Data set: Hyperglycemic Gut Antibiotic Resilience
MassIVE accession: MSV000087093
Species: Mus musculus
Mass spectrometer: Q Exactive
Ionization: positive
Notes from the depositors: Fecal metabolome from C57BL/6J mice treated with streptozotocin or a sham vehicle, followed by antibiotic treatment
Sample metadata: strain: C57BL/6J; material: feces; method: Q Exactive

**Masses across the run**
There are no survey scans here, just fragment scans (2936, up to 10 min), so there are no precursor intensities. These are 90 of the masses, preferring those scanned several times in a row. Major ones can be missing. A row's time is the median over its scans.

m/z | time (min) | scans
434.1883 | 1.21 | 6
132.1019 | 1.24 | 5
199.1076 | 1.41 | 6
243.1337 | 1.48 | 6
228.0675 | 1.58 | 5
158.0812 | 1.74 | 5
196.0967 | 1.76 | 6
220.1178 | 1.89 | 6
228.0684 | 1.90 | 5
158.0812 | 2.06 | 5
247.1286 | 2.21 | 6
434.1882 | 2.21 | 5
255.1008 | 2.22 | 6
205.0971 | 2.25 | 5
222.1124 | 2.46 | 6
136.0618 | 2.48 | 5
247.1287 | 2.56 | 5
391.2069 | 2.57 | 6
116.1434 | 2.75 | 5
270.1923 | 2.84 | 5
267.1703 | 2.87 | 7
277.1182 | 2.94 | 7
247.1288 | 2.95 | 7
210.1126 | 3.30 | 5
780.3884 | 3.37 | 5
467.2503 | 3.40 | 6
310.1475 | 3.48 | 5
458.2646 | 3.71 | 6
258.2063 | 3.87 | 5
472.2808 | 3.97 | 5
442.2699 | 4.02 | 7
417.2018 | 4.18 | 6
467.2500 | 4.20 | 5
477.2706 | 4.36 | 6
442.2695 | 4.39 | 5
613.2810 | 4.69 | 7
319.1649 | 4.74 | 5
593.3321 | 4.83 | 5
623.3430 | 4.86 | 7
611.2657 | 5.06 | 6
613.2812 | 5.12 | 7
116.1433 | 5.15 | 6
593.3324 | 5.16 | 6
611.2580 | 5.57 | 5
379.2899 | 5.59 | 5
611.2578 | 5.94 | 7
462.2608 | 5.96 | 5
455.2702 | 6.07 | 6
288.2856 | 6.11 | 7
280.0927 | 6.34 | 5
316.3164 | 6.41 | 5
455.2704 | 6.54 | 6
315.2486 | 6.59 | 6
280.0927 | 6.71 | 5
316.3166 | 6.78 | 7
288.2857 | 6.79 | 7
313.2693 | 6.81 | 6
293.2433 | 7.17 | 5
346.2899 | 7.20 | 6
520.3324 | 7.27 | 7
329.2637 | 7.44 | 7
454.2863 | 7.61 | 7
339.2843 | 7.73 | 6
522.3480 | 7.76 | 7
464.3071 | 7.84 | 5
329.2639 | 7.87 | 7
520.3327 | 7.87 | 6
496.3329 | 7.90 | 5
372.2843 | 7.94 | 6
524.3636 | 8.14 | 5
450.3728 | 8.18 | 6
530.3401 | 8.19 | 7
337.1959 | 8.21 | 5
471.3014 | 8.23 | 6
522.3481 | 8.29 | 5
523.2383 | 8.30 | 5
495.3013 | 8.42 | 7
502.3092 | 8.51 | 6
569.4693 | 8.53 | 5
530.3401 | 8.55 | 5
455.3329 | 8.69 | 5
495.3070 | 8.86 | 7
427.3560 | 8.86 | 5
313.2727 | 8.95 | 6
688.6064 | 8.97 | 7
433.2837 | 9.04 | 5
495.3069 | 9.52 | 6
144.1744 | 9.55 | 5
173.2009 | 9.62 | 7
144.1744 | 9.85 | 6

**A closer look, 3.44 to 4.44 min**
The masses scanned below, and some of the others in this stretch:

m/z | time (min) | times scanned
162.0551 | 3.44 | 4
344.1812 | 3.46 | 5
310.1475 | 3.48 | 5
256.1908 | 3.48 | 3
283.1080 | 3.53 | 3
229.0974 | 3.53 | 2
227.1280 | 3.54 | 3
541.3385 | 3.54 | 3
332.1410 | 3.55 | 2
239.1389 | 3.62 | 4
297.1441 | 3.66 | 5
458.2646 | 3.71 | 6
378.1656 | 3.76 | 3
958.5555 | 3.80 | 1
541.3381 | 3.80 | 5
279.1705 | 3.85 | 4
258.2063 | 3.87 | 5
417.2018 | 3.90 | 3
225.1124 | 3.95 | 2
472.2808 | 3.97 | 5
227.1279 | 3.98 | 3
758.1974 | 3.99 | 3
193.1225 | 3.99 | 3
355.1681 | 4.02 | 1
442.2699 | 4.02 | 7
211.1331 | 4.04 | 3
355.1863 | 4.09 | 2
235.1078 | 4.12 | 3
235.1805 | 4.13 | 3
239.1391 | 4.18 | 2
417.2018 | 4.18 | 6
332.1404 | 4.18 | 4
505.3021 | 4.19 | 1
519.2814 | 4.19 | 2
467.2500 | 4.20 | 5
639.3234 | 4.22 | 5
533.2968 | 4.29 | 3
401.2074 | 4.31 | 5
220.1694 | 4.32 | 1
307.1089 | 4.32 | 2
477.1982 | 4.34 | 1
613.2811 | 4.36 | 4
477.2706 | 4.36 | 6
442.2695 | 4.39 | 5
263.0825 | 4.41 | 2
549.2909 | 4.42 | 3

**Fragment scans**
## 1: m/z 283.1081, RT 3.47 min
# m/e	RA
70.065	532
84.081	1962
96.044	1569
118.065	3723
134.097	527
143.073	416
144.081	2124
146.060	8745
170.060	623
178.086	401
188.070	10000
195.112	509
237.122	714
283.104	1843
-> Ion formula C16H15N2O3+; adduct and structure open.
Peaks:
70.065: C4H8N+
96.044: C5H6NO+
118.065: C8H8N+
144.081: C10H10N+
146.060: C9H8NO+
170.060: C11H8NO+
178.086: C10H12NO2+
188.070: C11H10NO2+
283.104: precursor
Candidates for C16H15N2O3 [M]+, with the chance of each:
O=C(O)C(Cc1c[nH]c2ccccc12)[n+]1cccc(O)c1 (in silico), p=0.23
not listed, p=0.77

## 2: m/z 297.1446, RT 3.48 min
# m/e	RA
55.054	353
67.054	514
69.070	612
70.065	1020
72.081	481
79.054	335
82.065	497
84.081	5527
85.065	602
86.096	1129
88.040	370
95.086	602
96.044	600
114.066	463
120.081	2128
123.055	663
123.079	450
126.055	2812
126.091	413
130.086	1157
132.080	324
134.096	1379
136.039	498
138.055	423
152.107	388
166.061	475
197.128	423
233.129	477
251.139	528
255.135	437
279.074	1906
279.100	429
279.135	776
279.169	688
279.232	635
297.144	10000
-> C14H21N2O5+; most likely C14H20N2O5 as [M+H]+. No structure assigned.
Peaks:
55.054: C4H7+
67.054: C5H7+
69.070: C5H9+
70.065: C4H8N+
72.081: C4H10N+
79.054: C6H7+
82.065: C5H8N+
84.081: C5H10N+
85.065: C5H9O+
86.096: C5H12N+
88.040: C3H6NO2+
95.086: C7H11+
96.044: C5H6NO+
120.081: C8H10N+
123.055: C6H7N2O+
126.055: C6H8NO2+
126.091: C7H12NO+
130.086: C6H12NO2+
132.080: C9H10N+
134.096: C9H12N+
136.039: C7H6NO2+
138.055: C7H8NO2+
152.107: C9H14NO+
197.128: C10H17N2O2+
233.129: C13H17N2O2+
251.139: C13H19N2O3+
279.135: C14H19N2O4+
297.144: precursor

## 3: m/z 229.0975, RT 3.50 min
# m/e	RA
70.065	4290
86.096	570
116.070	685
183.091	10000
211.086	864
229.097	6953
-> Ion formula probably C13H13N2O2+.
Peaks:
70.065: C4H8N+
183.091: C12H11N2+
211.086: C13H11N2O+
229.097: precursor
Candidates for C13H12N2O2 [M+H]+, with the chance of each:
CC1=NC(C(=O)O)Cc2c1[nH]c1ccccc21, p=0.32
not listed, p=0.68

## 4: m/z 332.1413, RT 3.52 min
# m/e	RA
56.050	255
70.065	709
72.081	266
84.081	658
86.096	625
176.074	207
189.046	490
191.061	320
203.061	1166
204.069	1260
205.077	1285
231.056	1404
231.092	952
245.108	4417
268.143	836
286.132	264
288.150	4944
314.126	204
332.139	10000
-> C17H19FN3O3+; most likely C17H18FN3O3 as [M+H]+. No structure assigned.
Peaks:
56.050: C3H6N+
70.065: C4H8N+
72.081: C4H10N+
84.081: C5H10N+
86.096: C5H12N+
189.046: C10H6FN2O+
191.061: C10H8FN2O+
205.077: C11H10FN2O+
231.056: C12H8FN2O2+
268.143: C16H18N3O+
288.150: C16H19FN3O+
332.139: precursor

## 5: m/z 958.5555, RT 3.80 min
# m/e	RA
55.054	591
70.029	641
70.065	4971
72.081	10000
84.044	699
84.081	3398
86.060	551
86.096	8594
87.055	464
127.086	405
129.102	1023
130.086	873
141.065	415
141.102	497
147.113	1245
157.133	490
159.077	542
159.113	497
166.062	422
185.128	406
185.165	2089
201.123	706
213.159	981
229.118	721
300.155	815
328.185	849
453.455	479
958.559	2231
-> C42H76N11O14+; most likely C42H75N11O14 as [M+H]+. No structure assigned. Class: Carboxylic acids and derivatives.
Peaks:
55.054: C4H7+
70.029: C3H4NO+
70.065: C4H8N+
72.081: C4H10N+
84.044: C4H6NO+
84.081: C5H10N+
86.060: C4H8NO+
86.096: C5H12N+
87.055: C3H7N2O+
127.086: C6H11N2O+
129.102: C6H13N2O+
130.086: C6H12NO2+
141.065: C6H9N2O2+
141.102: C7H13N2O+
147.113: C6H15N2O2+
157.133: C8H17N2O+
159.077: C6H11N2O3+
159.113: C7H15N2O2+
185.128: C9H17N2O2+
185.165: C10H21N2O+
201.123: C9H17N2O3+
213.159: C11H21N2O2+
229.118: C10H17N2O4+
328.185: C15H26N3O5+
958.559: precursor

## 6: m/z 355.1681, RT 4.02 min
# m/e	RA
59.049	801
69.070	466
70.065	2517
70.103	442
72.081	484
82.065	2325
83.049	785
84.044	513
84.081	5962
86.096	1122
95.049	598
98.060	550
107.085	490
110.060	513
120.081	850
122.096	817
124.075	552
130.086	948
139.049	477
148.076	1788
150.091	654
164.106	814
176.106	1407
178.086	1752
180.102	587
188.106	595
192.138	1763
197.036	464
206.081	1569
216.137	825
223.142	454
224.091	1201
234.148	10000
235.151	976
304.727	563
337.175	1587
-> Fragments with one fitting formula: 150.091 C9H12NO+, 130.086 C6H12NO2+, 124.075 C7H10NO+, 122.096 C8H12N+, 120.081 C8H10N+, 98.060 C5H8NO+, 86.096 C5H12N+, 84.081 C5H10N+, 84.044 C4H6NO+, 83.049 C5H7O+, 82.065 C5H8N+, 70.065 C4H8N+, 59.049 C3H7O+. Formula candidates: C17H27N2O4S+, score 0.46. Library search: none.

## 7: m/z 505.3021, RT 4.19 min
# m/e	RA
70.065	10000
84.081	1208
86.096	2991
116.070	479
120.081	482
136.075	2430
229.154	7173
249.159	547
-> [M+H]+ of C26H40N4O6; a weak lead is CCC(C)C(NC(=O)C1CCCN1C(=O)C(NC(=O)C(N)Cc1ccc(O)cc1)C(C)CC)C(=O)O or something close to it.
Peaks:
70.065: C4H8N+
84.081: C5H10N+
86.096: C5H12N+
116.070: C5H10NO2+
120.081: C8H10N+
136.075: C8H10NO+
229.154: C11H21N2O3+
249.159: C14H21N2O2+

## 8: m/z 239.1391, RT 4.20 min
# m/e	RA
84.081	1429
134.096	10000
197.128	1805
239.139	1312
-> Ion formula probably C12H19N2O3+.
Peaks:
84.081: C5H10N+
134.096: C9H12N+
197.128: C10H17N2O2+
239.139: precursor

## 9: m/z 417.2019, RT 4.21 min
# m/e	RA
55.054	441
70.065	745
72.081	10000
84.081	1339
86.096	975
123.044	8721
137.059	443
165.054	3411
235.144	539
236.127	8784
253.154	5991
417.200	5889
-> C22H29N2O6+; most likely C22H28N2O6 as [M+H]+. No structure assigned. Class: Phenols.
Peaks:
55.054: C4H7+
70.065: C4H8N+
72.081: C4H10N+
84.081: C5H10N+
86.096: C5H12N+
123.044: C7H7O2+
137.059: C8H9O2+
165.054: C9H9O3+
235.144: C13H19N2O2+
236.127: C13H18NO3+
253.154: C13H21N2O3+
417.200: precursor
Candidates for C22H28N2O6 [M+H]+, with the chance of each:
O=C(CCc1ccc(O)c(O)c1)NCCCCNC(=O)CCc1ccc(O)c(O)c1 (in silico), p=0.20
O=C(CCc1ccc(O)cc1O)NCCCCNC(=O)CCc1ccc(O)cc1O, p=0.04
not listed, p=0.76

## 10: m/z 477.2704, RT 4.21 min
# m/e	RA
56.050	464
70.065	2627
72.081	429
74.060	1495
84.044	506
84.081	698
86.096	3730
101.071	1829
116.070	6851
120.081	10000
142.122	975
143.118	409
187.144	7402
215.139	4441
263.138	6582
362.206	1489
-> C24H37N4O6+; most likely C24H36N4O6 as [M+H]+. No structure assigned. Class: Polypeptides.
Peaks:
56.050: C3H6N+
70.065: C4H8N+
72.081: C4H10N+
74.060: C3H8NO+
84.044: C4H6NO+
84.081: C5H10N+
86.096: C5H12N+
101.071: C4H9N2O+
116.070: C5H10NO2+
120.081: C8H10N+
142.122: C8H16NO+
143.118: C7H15N2O+
187.144: C9H19N2O2+
215.139: C10H19N2O3+
263.138: C14H19N2O3+
362.206: C19H28N3O4+
Candidates for C24H36N4O6 [M+H]+, with the chance of each:
CCC(C)C(NC(=O)C(N)C(C)O)C(=O)NC(Cc1ccccc1)C(=O)N1CCCC1C(=O)O (in silico), p=0.19
CC(C)CC(NC(=O)C(N)C(C)O)C(=O)NC(Cc1ccccc1)C(=O)N1CCCC1C(=O)O (in silico), p=0.03
not listed, p=0.78

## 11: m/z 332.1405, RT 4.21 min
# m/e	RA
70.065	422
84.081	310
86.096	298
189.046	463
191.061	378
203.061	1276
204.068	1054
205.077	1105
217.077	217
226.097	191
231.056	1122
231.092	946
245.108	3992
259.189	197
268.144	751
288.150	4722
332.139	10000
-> C17H19FN3O3+; most likely C17H18FN3O3 as [M+H]+. No structure assigned. Class: Quinolines and derivatives.
Peaks:
70.065: C4H8N+
84.081: C5H10N+
86.096: C5H12N+
189.046: C10H6FN2O+
191.061: C10H8FN2O+
205.077: C11H10FN2O+
231.056: C12H8FN2O2+
288.150: C16H19FN3O+
332.139: precursor

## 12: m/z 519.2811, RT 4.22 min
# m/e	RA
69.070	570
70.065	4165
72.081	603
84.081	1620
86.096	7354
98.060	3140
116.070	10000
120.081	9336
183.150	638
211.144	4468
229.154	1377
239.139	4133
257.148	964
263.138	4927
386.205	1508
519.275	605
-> C26H39N4O7+; most likely C26H38N4O7 as [M+H]+. No structure assigned. Class: Carboxylic acids and derivatives.
Peaks:
69.070: C5H9+
70.065: C4H8N+
72.081: C4H10N+
84.081: C5H10N+
86.096: C5H12N+
98.060: C5H8NO+
116.070: C5H10NO2+
120.081: C8H10N+
183.150: C10H19N2O+
211.144: C11H19N2O2+
229.154: C11H21N2O3+
239.139: C12H19N2O3+
257.148: C12H21N2O4+
263.138: C14H19N2O3+
386.205: C21H28N3O4+
519.275: precursor

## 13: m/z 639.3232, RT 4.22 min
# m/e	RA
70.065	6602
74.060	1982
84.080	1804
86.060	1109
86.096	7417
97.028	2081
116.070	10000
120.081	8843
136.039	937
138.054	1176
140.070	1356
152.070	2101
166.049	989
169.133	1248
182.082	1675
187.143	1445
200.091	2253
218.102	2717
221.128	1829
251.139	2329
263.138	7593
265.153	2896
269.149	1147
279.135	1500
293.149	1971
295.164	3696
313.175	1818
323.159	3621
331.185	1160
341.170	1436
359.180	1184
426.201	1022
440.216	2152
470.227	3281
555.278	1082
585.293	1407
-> C30H47N4O11+; most likely C30H46N4O11 as [M+H]+. No structure assigned. Class: Carboxylic acids and derivatives.
Peaks:
70.065: C4H8N+
74.060: C3H8NO+
84.080: C5H10N+
86.060: C4H8NO+
86.096: C5H12N+
97.028: C5H5O2+
116.070: C5H10NO2+
120.081: C8H10N+
136.039: C7H6NO2+
138.054: C7H8NO2+
140.070: C7H10NO2+
152.070: C8H10NO2+
166.049: C8H8NO3+
169.133: C9H17N2O+
182.082: C9H12NO3+
187.143: C9H19N2O2+
200.091: C9H14NO4+
218.102: C9H16NO5+
221.128: C12H17N2O2+
251.139: C13H19N2O3+
263.138: C14H19N2O3+
265.153: C14H21N2O3+
269.149: C13H21N2O4+
279.135: C14H19N2O4+
293.149: C15H21N2O4+
295.164: C15H23N2O4+
313.175: C15H25N2O5+
323.159: C16H23N2O5+
331.185: C15H27N2O6+
341.170: C16H25N2O6+
359.180: C16H27N2O7+
426.201: C20H30N2O8+•
585.293: C30H41N4O8+
Candidates for C30H46N4O11 [M+H]+, with the chance of each:
CCC(C)C(NC(=O)C(NCC(=O)C(O)C(O)C(O)CO)C(C)O)C(=O)NC(Cc1ccccc1)C(=O)N1CCCC1C(=O)O (in silico), p=0.22
not listed, p=0.78

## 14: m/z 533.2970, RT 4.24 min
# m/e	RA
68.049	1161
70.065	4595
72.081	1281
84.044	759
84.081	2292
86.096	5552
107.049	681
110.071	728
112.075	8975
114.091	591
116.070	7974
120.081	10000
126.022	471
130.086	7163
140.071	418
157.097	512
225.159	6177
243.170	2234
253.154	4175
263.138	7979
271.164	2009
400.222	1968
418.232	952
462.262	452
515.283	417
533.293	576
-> C27H41N4O7+; most likely C27H40N4O7 as [M+H]+. No structure assigned.
Peaks:
68.049: C4H6N+
70.065: C4H8N+
72.081: C4H10N+
84.044: C4H6NO+
84.081: C5H10N+
86.096: C5H12N+
107.049: C7H7O+
110.071: C5H8N3+
112.075: C6H10NO+
114.091: C6H12NO+
116.070: C5H10NO2+
120.081: C8H10N+
130.086: C6H12NO2+
140.071: C7H10NO2+
157.097: C7H13N2O2+
225.159: C12H21N2O2+
243.170: C12H23N2O3+
253.154: C13H21N2O3+
263.138: C14H19N2O3+
271.164: C13H23N2O4+
400.222: C22H30N3O4+
418.232: C22H32N3O5+
515.283: C27H39N4O6+
533.293: precursor

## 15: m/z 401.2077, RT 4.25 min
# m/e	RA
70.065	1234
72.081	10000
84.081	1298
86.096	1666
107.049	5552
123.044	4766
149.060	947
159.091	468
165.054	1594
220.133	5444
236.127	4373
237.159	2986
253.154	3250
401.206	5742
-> C22H29N2O5+; most likely C22H28N2O5 as [M+H]+. No structure assigned.
Peaks:
70.065: C4H8N+
72.081: C4H10N+
84.081: C5H10N+
86.096: C5H12N+
107.049: C7H7O+
123.044: C7H7O2+
149.060: C9H9O2+
159.091: C10H11N2+
165.054: C9H9O3+
220.133: C13H18NO2+
236.127: C13H18NO3+
237.159: C13H21N2O2+
253.154: C13H21N2O3+
401.206: precursor
Candidates for C22H28N2O5 [M+H]+, with the chance of each:
O=C(CCc1ccc(O)cc1)NCCCCNC(=O)CCc1ccc(O)c(O)c1 (in silico), p=0.21
not listed, p=0.79

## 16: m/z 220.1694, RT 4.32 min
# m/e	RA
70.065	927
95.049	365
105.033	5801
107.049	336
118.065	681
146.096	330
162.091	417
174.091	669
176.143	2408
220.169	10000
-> C14H22NO+; most likely C14H21NO as [M+H]+. No structure assigned.
Peaks:
70.065: C4H8N+
95.049: C6H7O+
105.033: C7H5O+
107.049: C7H7O+
118.065: C8H8N+
146.096: C10H12N+
162.091: C10H12NO+
176.143: C12H18N+
220.169: precursor

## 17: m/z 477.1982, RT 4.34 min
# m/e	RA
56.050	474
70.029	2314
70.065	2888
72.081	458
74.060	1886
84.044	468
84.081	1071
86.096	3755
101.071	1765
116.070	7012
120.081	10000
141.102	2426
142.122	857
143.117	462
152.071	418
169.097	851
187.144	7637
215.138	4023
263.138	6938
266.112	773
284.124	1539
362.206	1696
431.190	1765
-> Fragments with one fitting formula: 142.122 C8H16NO+, 141.102 C7H13N2O+, 120.081 C8H10N+, 116.070 C5H10NO2+, 101.071 C4H9N2O+, 86.096 C5H12N+, 84.081 C5H10N+, 74.060 C3H8NO+, 70.065 C4H8N+, 70.029 C3H4NO+. Formula candidates: C22H29N4O8+, score 0.25. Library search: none.

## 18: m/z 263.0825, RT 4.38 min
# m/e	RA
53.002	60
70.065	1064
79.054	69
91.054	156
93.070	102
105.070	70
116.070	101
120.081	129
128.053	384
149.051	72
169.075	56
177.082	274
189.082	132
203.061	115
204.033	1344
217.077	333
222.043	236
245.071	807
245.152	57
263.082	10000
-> C13H12FN2O3+; most likely C13H11FN2O3 as [M+H]+. No structure assigned. Class: Quinolines and derivatives.
Peaks:
70.065: C4H8N+
79.054: C6H7+
91.054: C7H7+
105.070: C8H9+
120.081: C8H10N+
149.051: C8H6FN2+
169.075: C11H9N2+
177.082: C10H10FN2+
189.082: C11H10FN2+
203.061: C11H8FN2O+
204.033: C10H5FN2O2+•
217.077: C12H10FN2O+
222.043: C10H7FN2O3+•
245.071: C13H10FN2O2+
263.082: precursor
Candidates for C13H11FN2O3 [M+H]+, with the chance of each:
Nc1cc2c(cc1F)c(=O)c(C(=O)O)cn2C1CC1, p=0.35
not listed, p=0.65

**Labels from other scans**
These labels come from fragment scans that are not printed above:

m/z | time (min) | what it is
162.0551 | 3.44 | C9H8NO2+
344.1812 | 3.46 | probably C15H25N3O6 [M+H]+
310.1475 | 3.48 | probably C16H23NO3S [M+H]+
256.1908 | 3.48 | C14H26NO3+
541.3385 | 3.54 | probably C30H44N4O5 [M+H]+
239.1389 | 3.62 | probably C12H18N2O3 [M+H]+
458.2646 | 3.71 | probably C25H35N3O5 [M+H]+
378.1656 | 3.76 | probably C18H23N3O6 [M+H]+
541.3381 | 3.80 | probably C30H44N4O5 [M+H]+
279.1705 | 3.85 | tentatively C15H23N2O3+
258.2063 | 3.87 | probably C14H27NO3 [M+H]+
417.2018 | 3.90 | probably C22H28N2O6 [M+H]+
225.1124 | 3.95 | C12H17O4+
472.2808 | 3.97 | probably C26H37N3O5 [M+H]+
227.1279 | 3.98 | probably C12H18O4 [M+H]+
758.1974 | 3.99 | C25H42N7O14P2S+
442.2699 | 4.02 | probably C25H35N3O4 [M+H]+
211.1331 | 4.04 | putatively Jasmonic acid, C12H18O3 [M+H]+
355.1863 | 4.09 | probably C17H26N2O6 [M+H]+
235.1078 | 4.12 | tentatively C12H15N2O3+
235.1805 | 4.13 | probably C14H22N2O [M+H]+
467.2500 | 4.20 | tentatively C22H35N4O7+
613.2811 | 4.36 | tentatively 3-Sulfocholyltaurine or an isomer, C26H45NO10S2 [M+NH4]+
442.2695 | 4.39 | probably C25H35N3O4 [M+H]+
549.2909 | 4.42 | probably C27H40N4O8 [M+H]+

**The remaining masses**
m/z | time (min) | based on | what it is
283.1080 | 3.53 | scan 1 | C16H15N2O3+
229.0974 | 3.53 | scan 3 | tentatively C13H13N2O2+
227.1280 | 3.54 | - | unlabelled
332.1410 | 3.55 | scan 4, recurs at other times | probably C17H18FN3O3 [M+H]+ (perhaps background, or a peak's tail)
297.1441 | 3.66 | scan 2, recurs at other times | probably C14H20N2O5 [M+H]+ (perhaps background, or a peak's tail)
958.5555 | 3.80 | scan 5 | probably C42H75N11O14 [M+H]+
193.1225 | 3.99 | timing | probably [M+H-H2O]+ of the molecule that gives 211.1331 (putatively Jasmonic acid)
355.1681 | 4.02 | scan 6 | unlabelled
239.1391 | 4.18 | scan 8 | tentatively C12H19N2O3+
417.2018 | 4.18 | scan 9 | probably C22H28N2O6 [M+H]+
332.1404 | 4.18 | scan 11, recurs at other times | probably C17H18FN3O3 [M+H]+ (perhaps background, or a peak's tail)
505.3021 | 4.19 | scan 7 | tentatively CCC(C)C(NC(=O)C1CCCN1C(=O)C(NC(=O)C(N)Cc1ccc(O)cc1)C(C)CC)C(=O)O or an isomer, C26H40N4O6 [M+H]+
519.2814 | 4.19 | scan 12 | probably C26H38N4O7 [M+H]+
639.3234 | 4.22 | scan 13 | probably C30H46N4O11 [M+H]+
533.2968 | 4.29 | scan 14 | probably C27H40N4O7 [M+H]+
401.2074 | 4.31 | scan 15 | probably C22H28N2O5 [M+H]+
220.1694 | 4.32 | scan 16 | probably C14H21NO [M+H]+
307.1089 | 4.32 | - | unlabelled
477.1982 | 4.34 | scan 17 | unlabelled
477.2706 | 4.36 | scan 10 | probably C24H36N4O6 [M+H]+
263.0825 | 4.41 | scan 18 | probably C13H11FN2O3 [M+H]+

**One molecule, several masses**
- At 4.04 min, 2 masses probably come from one molecule, putatively Jasmonic acid (C12H18O3): 211.1331 [M+H]+ and 193.1225 [M+H-H2O]+.